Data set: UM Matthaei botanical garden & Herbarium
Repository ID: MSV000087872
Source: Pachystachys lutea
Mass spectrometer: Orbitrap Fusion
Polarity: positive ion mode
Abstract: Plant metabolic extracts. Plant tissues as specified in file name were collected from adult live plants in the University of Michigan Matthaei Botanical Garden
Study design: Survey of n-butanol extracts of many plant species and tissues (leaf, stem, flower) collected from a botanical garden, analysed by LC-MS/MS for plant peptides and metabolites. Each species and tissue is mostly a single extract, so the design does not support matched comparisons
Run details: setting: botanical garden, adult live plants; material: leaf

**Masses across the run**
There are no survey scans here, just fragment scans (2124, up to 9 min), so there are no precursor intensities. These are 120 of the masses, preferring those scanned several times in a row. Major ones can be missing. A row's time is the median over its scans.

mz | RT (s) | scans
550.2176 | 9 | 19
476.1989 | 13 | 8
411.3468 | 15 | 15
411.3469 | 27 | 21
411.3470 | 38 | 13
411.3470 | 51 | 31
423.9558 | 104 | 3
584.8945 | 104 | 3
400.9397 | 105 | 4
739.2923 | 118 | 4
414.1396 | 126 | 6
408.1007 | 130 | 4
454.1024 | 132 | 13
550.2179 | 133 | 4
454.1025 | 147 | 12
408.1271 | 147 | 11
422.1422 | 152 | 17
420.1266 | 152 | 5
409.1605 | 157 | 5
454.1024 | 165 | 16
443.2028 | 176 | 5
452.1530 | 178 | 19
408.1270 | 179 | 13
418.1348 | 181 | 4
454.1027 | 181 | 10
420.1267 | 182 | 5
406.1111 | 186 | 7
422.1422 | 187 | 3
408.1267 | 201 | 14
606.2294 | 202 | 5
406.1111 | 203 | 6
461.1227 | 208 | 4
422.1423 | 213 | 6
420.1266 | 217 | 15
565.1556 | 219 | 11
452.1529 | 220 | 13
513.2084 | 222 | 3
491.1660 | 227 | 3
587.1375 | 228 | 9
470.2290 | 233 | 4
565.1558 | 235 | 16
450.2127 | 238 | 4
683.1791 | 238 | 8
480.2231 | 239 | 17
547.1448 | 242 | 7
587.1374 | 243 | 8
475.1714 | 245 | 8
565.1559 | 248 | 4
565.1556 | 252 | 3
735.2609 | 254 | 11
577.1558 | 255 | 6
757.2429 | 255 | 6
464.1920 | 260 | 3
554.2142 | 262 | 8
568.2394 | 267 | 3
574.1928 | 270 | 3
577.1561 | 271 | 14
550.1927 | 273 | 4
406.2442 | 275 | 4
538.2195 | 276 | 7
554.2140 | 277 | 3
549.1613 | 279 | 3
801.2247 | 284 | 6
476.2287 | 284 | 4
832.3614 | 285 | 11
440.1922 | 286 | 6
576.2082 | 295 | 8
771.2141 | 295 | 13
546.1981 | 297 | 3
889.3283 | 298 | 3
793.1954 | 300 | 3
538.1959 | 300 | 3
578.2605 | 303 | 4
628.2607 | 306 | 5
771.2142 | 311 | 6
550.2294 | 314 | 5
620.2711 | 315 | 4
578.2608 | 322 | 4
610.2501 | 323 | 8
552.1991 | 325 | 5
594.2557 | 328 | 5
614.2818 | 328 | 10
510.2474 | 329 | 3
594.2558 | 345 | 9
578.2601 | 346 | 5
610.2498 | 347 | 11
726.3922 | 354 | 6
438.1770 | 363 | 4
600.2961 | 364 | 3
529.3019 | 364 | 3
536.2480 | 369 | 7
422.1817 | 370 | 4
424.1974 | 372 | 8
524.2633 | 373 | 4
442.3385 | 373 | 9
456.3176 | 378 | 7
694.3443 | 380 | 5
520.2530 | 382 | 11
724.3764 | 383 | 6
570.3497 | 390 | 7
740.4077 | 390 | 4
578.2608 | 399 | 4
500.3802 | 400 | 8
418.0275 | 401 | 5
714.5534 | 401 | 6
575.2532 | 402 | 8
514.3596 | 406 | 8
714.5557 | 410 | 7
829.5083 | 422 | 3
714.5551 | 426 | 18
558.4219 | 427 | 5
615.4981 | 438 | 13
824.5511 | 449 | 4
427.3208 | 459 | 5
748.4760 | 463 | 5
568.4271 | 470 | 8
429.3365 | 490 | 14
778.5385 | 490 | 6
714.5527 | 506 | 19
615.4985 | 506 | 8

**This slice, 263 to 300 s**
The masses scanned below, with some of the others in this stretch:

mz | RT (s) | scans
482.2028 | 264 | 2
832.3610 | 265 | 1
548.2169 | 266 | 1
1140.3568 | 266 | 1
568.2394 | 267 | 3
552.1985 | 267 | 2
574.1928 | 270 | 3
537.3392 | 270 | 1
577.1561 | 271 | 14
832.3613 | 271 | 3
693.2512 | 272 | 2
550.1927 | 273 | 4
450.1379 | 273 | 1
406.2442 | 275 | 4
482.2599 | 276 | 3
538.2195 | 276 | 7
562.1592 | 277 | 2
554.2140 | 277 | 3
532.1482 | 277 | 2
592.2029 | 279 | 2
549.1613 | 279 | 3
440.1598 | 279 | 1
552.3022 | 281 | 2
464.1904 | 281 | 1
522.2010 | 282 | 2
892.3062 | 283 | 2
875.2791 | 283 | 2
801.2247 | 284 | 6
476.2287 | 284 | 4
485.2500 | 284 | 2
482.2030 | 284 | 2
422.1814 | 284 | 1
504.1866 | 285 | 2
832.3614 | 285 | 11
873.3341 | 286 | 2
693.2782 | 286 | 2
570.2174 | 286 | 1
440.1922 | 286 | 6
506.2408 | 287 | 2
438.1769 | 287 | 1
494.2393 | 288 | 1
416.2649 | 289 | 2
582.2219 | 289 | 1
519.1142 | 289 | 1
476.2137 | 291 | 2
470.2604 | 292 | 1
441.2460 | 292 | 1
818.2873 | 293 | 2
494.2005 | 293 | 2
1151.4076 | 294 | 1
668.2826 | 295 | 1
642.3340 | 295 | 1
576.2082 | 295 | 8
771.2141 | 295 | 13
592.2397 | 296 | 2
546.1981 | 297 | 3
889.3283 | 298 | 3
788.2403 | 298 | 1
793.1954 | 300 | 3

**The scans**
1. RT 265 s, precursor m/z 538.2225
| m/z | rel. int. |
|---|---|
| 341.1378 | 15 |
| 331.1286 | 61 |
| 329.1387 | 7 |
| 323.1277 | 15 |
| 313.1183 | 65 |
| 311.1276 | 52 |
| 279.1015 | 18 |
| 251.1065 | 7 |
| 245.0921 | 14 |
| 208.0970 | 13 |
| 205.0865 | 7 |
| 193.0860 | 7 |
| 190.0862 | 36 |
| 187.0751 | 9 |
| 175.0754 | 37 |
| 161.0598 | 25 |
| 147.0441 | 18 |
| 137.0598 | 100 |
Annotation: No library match. Candidate ion formulas, none certain: C25H36N3O8S+, score 0.29.

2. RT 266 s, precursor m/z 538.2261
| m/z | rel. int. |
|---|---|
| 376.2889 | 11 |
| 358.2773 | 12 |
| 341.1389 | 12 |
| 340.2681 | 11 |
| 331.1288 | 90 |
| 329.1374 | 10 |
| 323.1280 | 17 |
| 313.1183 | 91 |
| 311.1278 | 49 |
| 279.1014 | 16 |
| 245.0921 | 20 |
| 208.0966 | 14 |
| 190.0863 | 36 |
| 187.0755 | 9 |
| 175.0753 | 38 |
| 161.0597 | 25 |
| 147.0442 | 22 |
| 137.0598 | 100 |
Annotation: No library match. Candidate ion formulas, none certain: C22H40N3O8S2+, score 0.09.

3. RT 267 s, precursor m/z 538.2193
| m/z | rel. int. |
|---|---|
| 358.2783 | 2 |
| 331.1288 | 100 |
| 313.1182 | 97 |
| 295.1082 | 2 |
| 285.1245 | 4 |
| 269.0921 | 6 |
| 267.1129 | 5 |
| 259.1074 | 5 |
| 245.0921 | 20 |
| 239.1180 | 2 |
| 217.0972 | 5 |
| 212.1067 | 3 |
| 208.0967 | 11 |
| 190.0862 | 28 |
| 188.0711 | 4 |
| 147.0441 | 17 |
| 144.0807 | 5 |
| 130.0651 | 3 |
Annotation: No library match. Candidate ion formulas, none certain: C28H32N3O8+, score 0.13.

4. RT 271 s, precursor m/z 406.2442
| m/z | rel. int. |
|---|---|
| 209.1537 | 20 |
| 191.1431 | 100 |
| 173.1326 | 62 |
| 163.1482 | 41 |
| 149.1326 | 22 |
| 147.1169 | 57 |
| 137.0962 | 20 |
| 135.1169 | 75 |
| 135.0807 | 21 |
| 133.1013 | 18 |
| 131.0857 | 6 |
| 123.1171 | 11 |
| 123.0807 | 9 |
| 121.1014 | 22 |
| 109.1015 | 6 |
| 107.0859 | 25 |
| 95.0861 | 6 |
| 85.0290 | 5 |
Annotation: C19H36NO8+; most likely C19H32O8 as [M+NH4]+. No structure assigned. A better scan would help confirm this. Confidence 0.85.
Assigned peaks:
  85.0290: C4H5O2+
  95.0861: C7H11+
  107.0859: C8H11+
  109.1015: C8H13+
  121.1014: C9H13+
  123.0807: C8H11O+
  123.1171: C9H15+
  131.0857: C10H11+
  133.1013: C10H13+
  135.0807: C9H11O+
  135.1169: C10H15+
  137.0962: C9H13O+
  147.1169: C11H15+
  149.1326: C11H17+
  163.1482: C12H19+
  173.1326: C13H17+
  191.1431: C13H19O+
  209.1537: C13H21O2+

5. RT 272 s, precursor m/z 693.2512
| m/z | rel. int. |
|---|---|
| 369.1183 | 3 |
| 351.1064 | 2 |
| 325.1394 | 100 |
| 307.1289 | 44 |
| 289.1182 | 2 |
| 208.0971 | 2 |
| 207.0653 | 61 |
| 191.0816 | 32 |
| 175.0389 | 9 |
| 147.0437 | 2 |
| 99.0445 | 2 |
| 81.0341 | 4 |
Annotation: Ion formula probably C32H41N2O15+. Confidence 0.57.
Assigned peaks:
  81.0341: C5H5O+
  175.0389: C10H7O3+
  191.0816: C10H11N2O2+
  207.0653: C11H11O4+
  307.1289: C15H19N2O5+
  325.1394: C15H21N2O6+

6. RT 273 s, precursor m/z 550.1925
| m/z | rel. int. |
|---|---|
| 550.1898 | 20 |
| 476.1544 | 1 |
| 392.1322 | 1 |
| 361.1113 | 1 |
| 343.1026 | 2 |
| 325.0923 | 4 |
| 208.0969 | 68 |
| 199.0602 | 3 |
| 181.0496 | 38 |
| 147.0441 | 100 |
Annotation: Composition C26H32NO12+; not identified further. Confidence 0.99. Class: Tannins.
Assigned peaks:
  147.0441: C9H7O2+
  181.0496: C9H9O4+
  208.0969: C11H14NO3+
  550.1898: C26H32NO12+ (precursor)

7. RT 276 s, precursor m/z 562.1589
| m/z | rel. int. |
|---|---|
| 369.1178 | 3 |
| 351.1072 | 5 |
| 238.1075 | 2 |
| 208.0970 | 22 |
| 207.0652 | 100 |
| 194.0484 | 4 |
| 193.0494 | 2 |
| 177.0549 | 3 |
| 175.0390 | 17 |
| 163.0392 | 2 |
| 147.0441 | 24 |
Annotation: Composition C23H32NO13S+; not identified further. Confidence 0.96.
Assigned peaks:
  147.0441: C9H7O2+
  175.0390: C10H7O3+
  207.0652: C11H11O4+
  208.0970: C11H14NO3+
  351.1072: C17H19O8+

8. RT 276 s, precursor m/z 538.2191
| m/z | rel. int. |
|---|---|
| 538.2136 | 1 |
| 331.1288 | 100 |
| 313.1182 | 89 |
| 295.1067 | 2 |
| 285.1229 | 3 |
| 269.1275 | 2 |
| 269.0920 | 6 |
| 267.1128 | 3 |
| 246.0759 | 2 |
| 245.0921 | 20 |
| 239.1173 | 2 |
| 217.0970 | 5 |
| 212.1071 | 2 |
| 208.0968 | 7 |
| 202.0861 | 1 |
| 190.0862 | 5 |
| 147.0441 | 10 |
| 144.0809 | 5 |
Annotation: C28H32N3O8+; most likely C28H31N3O8 as [M+H]+. No structure assigned. A better scan would help confirm this. Confidence 0.74.
Assigned peaks:
  144.0809: C10H10N+
  147.0441: C9H7O2+
  190.0862: C11H12NO2+
  208.0968: C11H14NO3+
  217.0970: C12H13N2O2+
  245.0921: C13H13N2O3+
  269.0920: C15H13N2O3+
  313.1182: C17H17N2O4+
  331.1288: C17H19N2O5+
  538.2136: C28H32N3O8+ (precursor)

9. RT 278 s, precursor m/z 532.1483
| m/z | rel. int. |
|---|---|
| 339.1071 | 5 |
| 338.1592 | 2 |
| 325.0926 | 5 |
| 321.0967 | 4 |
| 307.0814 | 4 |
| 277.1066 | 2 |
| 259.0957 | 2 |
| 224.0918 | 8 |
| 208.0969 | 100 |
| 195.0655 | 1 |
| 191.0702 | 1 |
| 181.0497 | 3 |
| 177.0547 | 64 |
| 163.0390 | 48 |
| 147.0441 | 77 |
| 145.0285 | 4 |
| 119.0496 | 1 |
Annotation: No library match. Candidate ion formulas, none certain: C22H30NO12S+, score 0.34.

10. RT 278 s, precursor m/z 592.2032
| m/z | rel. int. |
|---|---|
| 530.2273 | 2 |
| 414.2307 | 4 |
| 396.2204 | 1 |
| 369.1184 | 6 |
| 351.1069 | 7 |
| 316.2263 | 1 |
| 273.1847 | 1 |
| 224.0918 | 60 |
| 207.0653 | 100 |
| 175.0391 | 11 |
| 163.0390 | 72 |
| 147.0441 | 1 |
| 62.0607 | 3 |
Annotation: Composition C28H34NO13+; not identified further. Confidence 1.00. Class: Organooxygen compounds.
Assigned peaks:
  163.0390: C9H7O3+
  175.0391: C10H7O3+
  207.0653: C11H11O4+
  224.0918: C11H14NO4+
  351.1069: C17H19O8+
  369.1184: C17H21O9+

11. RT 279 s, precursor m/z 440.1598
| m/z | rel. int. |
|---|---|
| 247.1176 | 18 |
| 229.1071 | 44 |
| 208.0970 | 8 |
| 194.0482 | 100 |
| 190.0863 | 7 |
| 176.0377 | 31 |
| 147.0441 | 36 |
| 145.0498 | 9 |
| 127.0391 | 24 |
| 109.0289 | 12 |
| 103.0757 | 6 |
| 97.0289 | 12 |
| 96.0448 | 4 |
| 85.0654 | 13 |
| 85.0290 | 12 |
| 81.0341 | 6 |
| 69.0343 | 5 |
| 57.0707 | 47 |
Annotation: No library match. Formula: undetermined. Fragments with one fitting formula: 145.0498 C6H9O4+, 127.0391 C6H7O3+, 109.0289 C6H5O2+, 103.0757 C5H11O2+, 97.0289 C5H5O2+, 85.0654 C5H9O+, 85.0290 C4H5O2+, 81.0341 C5H5O+.

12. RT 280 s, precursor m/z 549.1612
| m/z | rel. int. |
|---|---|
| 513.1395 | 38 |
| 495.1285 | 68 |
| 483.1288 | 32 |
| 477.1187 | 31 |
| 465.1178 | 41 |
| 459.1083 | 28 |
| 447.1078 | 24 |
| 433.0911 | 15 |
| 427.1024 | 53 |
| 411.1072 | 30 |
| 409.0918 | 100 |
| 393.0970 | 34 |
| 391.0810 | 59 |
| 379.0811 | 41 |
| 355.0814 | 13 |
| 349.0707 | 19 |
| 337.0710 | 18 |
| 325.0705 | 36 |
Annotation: Level 3: related to the [M+H]+ ion of Isoschaftoside, O=c1cc(-c2ccc(O)cc2)oc2c(C3OC(CO)C(O)C(O)C3O)c(O)c(C3OCC(O)C(O)C3O)c(O)c12, with -O (-15.9949 Da). So [M+H]+ of C26H28O13. The scaffold is a hypothesis.
Assigned peaks:
  325.0705: C18H13O6+
  337.0710: C19H13O6+
  355.0814: C19H15O7+
  411.1072: C22H19O8+
  427.1024: C22H19O9+
  433.0911: C24H17O8+
  447.1078: C25H19O8+
  459.1083: C26H19O8+
  465.1178: C25H21O9+
  477.1187: C26H21O9+
  483.1288: C25H23O10+
  495.1285: C26H23O10+
  513.1395: C26H25O11+

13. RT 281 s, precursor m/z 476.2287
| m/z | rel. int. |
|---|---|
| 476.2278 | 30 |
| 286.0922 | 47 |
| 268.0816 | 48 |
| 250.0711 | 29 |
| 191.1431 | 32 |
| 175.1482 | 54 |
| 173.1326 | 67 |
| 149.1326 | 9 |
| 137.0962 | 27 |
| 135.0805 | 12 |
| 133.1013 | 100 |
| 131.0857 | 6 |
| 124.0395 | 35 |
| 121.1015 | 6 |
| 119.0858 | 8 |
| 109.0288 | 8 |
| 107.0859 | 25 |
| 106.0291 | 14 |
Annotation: Ion formula probably C25H34NO8+. Confidence 0.84.
Assigned peaks:
  106.0291: C6H4NO+
  107.0859: C8H11+
  109.0288: C6H5O2+
  119.0858: C9H11+
  121.1015: C9H13+
  124.0395: C6H6NO2+
  131.0857: C10H11+
  133.1013: C10H13+
  135.0805: C9H11O+
  137.0962: C9H13O+
  149.1326: C11H17+
  173.1326: C13H17+
  175.1482: C13H19+
  191.1431: C13H19O+
  250.0711: C12H12NO5+
  268.0816: C12H14NO6+
  286.0922: C12H16NO7+
  476.2278: C25H34NO8+ (precursor)

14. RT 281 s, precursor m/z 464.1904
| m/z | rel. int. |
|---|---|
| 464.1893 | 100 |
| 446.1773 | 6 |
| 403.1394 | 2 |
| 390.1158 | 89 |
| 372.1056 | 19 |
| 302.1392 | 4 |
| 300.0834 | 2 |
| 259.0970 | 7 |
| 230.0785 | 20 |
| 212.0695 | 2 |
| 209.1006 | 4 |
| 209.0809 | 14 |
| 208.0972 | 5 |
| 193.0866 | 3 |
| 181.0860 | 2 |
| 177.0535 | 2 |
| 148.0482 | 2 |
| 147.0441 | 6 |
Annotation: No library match. Formula: undetermined.

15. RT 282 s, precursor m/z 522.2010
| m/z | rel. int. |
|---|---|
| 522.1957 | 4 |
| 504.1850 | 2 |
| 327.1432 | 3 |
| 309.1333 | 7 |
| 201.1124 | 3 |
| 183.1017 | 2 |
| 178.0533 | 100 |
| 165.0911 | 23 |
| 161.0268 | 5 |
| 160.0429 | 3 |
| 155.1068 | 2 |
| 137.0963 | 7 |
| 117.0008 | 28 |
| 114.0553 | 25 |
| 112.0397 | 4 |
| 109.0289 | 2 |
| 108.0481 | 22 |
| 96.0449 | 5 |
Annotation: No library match. Candidate ion formulas, none certain: C22H36NO11S+, score 0.35. Fragments with one fitting formula: 137.0963 C9H13O+, 114.0553 C5H8NO2+.

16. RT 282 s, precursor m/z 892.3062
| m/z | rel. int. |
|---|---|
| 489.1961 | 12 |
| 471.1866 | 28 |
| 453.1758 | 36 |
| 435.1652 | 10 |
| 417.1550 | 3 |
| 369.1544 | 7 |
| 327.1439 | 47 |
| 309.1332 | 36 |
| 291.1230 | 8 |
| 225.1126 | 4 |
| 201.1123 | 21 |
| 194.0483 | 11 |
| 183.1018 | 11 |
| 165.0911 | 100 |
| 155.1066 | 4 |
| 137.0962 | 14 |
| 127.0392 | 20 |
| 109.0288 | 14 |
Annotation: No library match. Formula: undetermined. Fragments with one fitting formula: 137.0962 C9H13O+, 127.0392 C6H7O3+, 109.0288 C6H5O2+.

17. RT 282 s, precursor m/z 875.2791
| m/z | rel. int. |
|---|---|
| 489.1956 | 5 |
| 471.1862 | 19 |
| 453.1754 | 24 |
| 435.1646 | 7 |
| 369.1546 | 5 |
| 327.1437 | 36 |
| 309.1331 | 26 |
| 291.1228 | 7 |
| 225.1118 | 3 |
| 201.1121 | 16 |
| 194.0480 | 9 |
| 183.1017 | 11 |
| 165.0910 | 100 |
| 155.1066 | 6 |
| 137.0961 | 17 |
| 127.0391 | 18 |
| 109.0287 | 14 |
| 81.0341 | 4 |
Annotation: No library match. Formula: undetermined. Fragments with one fitting formula: 155.1066 C9H15O2+, 137.0961 C9H13O+, 127.0391 C6H7O3+, 109.0287 C6H5O2+.

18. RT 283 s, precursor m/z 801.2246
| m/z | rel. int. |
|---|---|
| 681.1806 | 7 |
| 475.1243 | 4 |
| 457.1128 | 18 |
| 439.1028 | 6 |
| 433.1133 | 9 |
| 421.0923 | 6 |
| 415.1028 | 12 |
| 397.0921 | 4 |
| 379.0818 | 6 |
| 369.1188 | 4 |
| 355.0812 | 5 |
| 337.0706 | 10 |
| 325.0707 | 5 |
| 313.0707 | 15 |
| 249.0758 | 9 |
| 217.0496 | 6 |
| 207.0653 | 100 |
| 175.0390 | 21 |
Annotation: C38H41O19+; most likely C38H40O19 as [M+H]+. No structure assigned. Confidence 0.99. Class: Flavonoids.
Chance of each structure for C38H40O19 [M+H]+:
  COc1cc(C=CC(=O)OC2C(c3c(O)c(C4OC(CO)C(O)C(O)C4O)c(O)c4c(=O)cc(-c5ccc(O)cc5)oc34)OC(CO)C(O)C2O)cc(OC)c1O, p=0.29
  COc1cc(C=CC(=O)OC2C(c3c(O)c(C4OC(CO)C(O)C(O)C4O)c4oc(-c5ccc(O)cc5)cc(=O)c4c3O)OC(CO)C(O)C2O)cc(OC)c1O, p=0.16
  something else, p=0.55
Assigned peaks:
  175.0390: C10H7O3+
  207.0653: C11H11O4+
  217.0496: C12H9O4+
  249.0758: C13H13O5+
  313.0707: C17H13O6+
  325.0707: C18H13O6+
  337.0706: C19H13O6+
  355.0812: C19H15O7+
  369.1188: C17H21O9+
  379.0818: C21H15O7+
  397.0921: C21H17O8+
  415.1028: C21H19O9+
  421.0923: C23H17O8+
  433.1133: C21H21O10+
  439.1028: C23H19O9+
  457.1128: C23H21O10+
  475.1243: C23H23O11+
  681.1806: C34H33O15+

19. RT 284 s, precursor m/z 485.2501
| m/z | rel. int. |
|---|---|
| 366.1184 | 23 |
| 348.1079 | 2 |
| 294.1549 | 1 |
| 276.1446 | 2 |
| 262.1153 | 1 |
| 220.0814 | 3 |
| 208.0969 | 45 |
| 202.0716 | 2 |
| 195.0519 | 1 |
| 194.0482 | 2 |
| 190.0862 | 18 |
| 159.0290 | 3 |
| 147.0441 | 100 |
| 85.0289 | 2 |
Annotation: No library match. Candidate ion formulas, none certain: C23H37N2O9+, score 0.45.

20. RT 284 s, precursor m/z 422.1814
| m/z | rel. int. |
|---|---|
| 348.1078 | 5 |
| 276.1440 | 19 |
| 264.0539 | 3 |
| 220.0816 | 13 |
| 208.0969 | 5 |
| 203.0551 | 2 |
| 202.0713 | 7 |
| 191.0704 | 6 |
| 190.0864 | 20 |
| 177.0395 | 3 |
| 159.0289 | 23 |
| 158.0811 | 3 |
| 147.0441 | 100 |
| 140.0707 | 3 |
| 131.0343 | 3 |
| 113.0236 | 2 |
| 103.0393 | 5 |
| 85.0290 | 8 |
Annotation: Composition C21H28NO8+; not identified further. This ion alone may not settle the call. Confidence 0.96.
Assigned peaks:
  85.0290: C4H5O2+
  103.0393: C4H7O3+
  147.0441: C9H7O2+
  159.0289: C6H7O5+
  190.0864: C11H12NO2+
  191.0704: C11H11O3+
  202.0713: C8H12NO5+
  208.0969: C11H14NO3+
  220.0816: C8H14NO6+
  276.1440: C12H22NO6+
  348.1078: C17H18NO7+

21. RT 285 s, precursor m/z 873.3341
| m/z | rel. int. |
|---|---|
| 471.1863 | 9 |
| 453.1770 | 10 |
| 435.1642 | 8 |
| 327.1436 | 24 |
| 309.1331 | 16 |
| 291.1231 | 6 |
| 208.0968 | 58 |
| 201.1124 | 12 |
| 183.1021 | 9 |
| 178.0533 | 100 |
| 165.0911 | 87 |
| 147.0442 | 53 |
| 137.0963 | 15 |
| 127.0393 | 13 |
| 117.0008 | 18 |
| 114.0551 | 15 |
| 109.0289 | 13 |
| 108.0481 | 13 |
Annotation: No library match. Formula: undetermined. Fragments with one fitting formula: 137.0963 C9H13O+, 127.0393 C6H7O3+, 114.0551 C5H8NO2+, 109.0289 C6H5O2+.

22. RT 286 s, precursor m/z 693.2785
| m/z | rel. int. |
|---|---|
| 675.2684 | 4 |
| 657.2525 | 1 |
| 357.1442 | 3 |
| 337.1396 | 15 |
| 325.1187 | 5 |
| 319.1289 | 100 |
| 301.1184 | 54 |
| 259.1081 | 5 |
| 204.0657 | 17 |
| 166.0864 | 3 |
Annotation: C35H41N4O11+; most likely C35H40N4O11 as [M+H]+. No structure assigned. Confidence 0.74. Class: Tetrapyrroles and derivatives.
Chance of each structure for C35H40N4O11 [M+H]+:
  COC(=O)C1C(=O)c2c([nH]c(Cc3[nH]c(C=O)c(C)c3CCO)c2C)C1c1[nH]c(C=C2NC(=O)C(C(O)CO)=C2CO)c(C)c1CCC(=O)O (in silico), p=0.11
  something else, p=0.89
Assigned peaks:
  204.0657: C11H10NO3+
  259.1081: C14H15N2O3+
  301.1184: C16H17N2O4+
  319.1289: C16H19N2O5+
  325.1187: C18H17N2O4+
  337.1396: C16H21N2O6+
  675.2684: C35H39N4O10+

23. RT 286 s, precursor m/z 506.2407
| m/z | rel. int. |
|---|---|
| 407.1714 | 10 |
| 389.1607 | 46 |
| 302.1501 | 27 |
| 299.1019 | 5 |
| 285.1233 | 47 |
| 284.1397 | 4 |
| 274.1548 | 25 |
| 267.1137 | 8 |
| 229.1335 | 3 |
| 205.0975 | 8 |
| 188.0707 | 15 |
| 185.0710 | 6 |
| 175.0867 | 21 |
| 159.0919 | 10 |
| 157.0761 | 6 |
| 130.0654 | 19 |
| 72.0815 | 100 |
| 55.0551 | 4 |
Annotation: C27H32N5O5+; most likely C27H31N5O5 as [M+H]+. No structure assigned. Confidence 0.95.
Assigned peaks:
  72.0815: C4H10N+
  130.0654: C9H8N+
  157.0761: C10H9N2+
  159.0919: C10H11N2+
  175.0867: C10H11N2O+
  185.0710: C11H9N2O+
  188.0707: C11H10NO2+
  205.0975: C11H13N2O2+
  267.1137: C16H15N2O2+
  274.1548: C15H20N3O2+
  285.1233: C16H17N2O3+
  302.1501: C16H20N3O3+
  389.1607: C22H21N4O3+
  407.1714: C22H23N4O4+

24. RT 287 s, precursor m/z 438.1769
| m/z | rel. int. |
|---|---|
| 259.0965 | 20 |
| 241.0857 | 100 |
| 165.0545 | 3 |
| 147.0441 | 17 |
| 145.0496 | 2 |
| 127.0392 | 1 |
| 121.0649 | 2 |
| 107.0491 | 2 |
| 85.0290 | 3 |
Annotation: C21H28NO9+; most likely C21H24O9 as [M+NH4]+. No structure assigned. Confidence 0.99. Class: Stilbenes.
Assigned peaks:
  147.0441: C9H7O2+
  241.0857: C15H13O3+
  259.0965: C15H15O4+

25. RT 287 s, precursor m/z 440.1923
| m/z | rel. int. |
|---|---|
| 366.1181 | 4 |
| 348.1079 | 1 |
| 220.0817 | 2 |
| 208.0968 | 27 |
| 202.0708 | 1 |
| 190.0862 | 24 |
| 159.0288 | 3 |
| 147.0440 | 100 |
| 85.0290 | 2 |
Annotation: Composition C21H30NO9+; not identified further. Confidence 0.99.
Assigned peaks:
  147.0440: C9H7O2+
  190.0862: C11H12NO2+
  208.0968: C11H14NO3+
  366.1181: C17H20NO8+

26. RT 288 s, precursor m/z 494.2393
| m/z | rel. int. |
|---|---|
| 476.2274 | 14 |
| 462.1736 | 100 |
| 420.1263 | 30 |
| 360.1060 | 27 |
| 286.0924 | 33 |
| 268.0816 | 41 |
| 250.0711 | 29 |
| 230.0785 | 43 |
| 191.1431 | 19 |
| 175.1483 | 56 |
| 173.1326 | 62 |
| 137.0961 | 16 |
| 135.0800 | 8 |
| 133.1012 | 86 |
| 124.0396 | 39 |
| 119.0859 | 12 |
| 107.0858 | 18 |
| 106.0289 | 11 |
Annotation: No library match. Formula: undetermined. Fragments with one fitting formula: 173.1326 C13H17+, 137.0961 C9H13O+, 133.1012 C10H13+, 124.0396 C6H6NO2+, 119.0859 C9H11+, 107.0858 C8H11+.

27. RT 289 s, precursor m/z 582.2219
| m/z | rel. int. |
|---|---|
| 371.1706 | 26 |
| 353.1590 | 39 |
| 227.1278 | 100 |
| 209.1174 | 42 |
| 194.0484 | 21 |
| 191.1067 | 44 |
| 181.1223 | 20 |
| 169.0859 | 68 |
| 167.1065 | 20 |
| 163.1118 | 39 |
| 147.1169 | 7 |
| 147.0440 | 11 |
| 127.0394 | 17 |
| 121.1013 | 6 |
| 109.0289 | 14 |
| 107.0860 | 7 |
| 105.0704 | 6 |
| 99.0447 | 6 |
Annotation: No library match. Candidate ion formulas, none certain: C24H40NO13S+, score 0.14. Fragments with one fitting formula: 163.1118 C11H15O+, 147.1169 C11H15+, 127.0394 C6H7O3+, 121.1013 C9H13+, 109.0289 C6H5O2+, 107.0860 C8H11+, 105.0704 C8H9+, 99.0447 C5H7O2+.

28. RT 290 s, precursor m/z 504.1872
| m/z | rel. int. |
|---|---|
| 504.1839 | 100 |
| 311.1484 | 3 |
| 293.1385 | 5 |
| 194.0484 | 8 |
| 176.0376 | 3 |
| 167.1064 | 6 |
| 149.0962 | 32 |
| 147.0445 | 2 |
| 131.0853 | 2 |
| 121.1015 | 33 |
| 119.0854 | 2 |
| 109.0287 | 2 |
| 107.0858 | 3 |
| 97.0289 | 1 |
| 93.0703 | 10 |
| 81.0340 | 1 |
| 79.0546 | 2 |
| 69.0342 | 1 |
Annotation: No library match. Formula: undetermined. Fragments with one fitting formula: 149.0962 C10H13O+, 131.0853 C10H11+, 121.1015 C9H13+, 119.0854 C9H11+, 107.0858 C8H11+, 93.0703 C7H9+, 79.0546 C6H7+.

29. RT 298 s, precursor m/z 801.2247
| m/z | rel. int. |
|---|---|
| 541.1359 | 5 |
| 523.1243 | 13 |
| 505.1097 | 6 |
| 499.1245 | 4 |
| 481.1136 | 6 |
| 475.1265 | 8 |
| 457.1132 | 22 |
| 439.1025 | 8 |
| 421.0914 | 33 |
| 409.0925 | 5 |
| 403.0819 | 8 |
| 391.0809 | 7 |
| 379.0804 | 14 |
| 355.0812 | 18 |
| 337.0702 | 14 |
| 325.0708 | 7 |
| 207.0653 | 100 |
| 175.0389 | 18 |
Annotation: Tentatively COc1cc(C=CC(=O)OC2C(c3c(O)c(C4OC(CO)C(O)C(O)C4O)c4oc(-c5ccc(O)cc5)cc(=O)c4c3O)OC(CO)C(O)C2O)cc(OC)c1O or a related isomer (C38H40O19, [M+H]+). Confidence 0.52. Class: Flavonoids.
Assigned peaks:
  175.0389: C10H7O3+
  207.0653: C11H11O4+
  325.0708: C18H13O6+
  337.0702: C19H13O6+
  355.0812: C19H15O7+
  379.0804: C21H15O7+
  391.0809: C22H15O7+
  403.0819: C23H15O7+
  409.0925: C22H17O8+
  421.0914: C23H17O8+
  439.1025: C23H19O9+
  457.1132: C23H21O10+
  481.1136: C25H21O10+
  499.1245: C25H23O11+
  523.1243: C27H23O11+
  541.1359: C27H25O12+

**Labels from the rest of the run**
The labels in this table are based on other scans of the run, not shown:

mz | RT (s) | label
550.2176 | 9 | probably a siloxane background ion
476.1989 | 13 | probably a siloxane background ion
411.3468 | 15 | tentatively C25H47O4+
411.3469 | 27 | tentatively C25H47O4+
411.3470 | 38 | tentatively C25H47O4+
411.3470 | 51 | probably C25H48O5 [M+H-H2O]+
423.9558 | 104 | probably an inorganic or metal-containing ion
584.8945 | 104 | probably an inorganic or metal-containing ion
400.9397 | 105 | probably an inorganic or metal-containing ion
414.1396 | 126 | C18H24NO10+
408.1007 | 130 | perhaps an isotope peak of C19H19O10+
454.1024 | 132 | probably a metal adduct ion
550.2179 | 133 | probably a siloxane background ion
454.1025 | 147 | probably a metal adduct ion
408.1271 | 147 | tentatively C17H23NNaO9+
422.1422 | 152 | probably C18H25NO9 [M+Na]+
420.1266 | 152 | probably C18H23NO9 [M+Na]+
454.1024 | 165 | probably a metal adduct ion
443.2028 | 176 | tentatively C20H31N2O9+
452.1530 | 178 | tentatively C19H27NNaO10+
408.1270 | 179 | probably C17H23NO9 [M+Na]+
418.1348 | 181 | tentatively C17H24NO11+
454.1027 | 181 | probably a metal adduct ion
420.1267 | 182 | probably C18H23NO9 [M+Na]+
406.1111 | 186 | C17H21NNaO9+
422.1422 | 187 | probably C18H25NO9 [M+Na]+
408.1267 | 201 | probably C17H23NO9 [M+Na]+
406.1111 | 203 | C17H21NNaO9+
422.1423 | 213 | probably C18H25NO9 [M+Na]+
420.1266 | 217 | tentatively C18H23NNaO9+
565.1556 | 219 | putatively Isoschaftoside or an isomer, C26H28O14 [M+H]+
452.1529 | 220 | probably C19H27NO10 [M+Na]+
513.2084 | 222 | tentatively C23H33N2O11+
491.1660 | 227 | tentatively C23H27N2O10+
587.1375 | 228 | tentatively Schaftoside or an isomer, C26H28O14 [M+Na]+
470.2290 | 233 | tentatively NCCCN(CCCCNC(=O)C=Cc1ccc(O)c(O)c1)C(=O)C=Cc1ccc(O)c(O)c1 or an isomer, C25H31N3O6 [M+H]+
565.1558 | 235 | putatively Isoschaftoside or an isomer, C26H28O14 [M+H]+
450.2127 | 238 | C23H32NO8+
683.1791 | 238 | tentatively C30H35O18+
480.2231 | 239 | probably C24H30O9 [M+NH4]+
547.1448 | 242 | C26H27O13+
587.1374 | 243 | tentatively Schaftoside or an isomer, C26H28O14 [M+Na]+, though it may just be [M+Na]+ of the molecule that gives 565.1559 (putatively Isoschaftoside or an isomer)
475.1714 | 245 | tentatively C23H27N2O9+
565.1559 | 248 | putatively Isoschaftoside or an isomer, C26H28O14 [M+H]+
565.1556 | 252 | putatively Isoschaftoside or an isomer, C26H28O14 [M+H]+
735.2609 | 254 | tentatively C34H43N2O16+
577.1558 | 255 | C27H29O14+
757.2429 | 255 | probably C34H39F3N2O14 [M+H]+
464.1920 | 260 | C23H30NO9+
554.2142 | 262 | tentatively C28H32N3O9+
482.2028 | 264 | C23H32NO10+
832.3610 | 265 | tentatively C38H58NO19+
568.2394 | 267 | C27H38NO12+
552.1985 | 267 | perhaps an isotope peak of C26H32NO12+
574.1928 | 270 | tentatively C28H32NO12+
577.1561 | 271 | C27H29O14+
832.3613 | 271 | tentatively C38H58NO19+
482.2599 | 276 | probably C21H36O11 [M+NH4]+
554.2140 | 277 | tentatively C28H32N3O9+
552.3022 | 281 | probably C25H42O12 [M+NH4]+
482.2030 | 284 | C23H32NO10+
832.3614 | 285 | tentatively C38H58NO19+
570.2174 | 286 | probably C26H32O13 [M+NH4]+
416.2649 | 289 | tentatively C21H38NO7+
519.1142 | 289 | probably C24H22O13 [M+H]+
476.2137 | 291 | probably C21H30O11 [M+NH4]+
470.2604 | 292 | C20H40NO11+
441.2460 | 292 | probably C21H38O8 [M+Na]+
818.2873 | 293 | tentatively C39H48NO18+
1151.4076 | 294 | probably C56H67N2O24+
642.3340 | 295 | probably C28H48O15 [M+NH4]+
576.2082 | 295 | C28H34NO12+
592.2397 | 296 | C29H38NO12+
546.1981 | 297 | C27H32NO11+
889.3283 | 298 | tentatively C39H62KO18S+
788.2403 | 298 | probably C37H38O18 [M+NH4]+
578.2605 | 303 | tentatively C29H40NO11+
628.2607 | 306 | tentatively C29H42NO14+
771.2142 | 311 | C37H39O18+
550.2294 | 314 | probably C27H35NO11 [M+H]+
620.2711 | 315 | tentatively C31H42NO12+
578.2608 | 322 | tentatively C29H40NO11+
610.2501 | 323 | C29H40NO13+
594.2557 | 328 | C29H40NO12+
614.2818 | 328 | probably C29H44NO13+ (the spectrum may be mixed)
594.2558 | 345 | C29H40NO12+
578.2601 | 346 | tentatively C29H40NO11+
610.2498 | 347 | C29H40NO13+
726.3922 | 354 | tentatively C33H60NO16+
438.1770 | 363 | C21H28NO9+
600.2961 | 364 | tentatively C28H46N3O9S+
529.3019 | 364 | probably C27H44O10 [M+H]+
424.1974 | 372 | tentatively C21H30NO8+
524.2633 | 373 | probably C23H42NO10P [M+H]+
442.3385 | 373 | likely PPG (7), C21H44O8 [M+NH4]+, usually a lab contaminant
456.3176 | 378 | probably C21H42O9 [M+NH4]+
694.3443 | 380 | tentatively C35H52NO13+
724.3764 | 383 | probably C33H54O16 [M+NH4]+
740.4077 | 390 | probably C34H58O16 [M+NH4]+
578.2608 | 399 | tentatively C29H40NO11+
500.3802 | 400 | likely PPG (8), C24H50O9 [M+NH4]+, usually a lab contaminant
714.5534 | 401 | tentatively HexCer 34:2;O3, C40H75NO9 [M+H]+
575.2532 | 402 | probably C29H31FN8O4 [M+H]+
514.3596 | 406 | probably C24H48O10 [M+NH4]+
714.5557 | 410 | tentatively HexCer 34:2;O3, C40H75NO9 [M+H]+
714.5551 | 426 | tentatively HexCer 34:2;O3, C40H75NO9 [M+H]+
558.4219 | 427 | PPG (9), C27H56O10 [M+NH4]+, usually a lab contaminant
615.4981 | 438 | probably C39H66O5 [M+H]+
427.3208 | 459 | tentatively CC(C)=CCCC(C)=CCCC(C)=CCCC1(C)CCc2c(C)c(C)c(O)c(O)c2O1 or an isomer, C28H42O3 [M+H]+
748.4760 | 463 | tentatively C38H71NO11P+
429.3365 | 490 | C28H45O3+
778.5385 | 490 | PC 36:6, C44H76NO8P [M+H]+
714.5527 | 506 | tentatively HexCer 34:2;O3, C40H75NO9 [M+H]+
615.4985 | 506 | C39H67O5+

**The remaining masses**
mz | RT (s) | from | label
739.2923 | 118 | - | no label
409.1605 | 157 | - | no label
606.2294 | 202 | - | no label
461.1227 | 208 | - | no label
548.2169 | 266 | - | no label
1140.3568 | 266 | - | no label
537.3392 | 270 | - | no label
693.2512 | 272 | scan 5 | tentatively C32H41N2O15+
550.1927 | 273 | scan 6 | C26H32NO12+
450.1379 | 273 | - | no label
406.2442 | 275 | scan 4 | probably C19H32O8 [M+NH4]+
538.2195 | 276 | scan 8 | probably C28H31N3O8 [M+H]+
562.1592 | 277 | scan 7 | C23H32NO13S+
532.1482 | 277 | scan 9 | no label
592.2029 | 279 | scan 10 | C28H34NO13+
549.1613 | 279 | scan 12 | probably C26H28O13 [M+H]+
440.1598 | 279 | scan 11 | no label
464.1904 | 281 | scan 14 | no label
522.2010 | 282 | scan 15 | no label
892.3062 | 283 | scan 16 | no label
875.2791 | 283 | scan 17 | no label
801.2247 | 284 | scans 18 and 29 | tentatively COc1cc(C=CC(=O)OC2C(c3c(O)c(C4OC(CO)C(O)C(O)C4O)c4oc(-c5ccc(O)cc5)cc(=O)c4c3O)OC(CO)C(O)C2O)cc(OC)c1O or an isomer, C38H40O19 [M+H]+
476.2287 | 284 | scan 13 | tentatively C25H34NO8+
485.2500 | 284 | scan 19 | no label
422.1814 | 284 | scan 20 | probably C21H28NO8+
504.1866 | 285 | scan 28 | no label
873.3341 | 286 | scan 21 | no label
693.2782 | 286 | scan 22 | probably C35H40N4O11 [M+H]+
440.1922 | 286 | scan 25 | C21H30NO9+
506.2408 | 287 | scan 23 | probably C27H31N5O5 [M+H]+
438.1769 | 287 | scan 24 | probably C21H24O9 [M+NH4]+
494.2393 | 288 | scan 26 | no label
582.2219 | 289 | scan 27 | no label
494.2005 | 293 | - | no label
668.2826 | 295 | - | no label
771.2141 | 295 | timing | probably [M+H]+ of the molecule that gives 788.2403 (C37H38O18)
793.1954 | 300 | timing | probably [M+Na]+ of the molecule that gives 788.2403 (C37H38O18)
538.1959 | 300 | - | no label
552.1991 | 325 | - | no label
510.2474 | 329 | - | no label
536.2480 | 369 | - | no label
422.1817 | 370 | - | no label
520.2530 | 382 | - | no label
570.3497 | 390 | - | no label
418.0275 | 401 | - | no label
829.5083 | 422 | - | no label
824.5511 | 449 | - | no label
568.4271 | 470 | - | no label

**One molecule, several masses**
- At 298 s, 3 masses probably come from one molecule, C37H38O18: 788.2403 [M+NH4]+, 771.2141 [M+H]+ and 793.1954 [M+Na]+.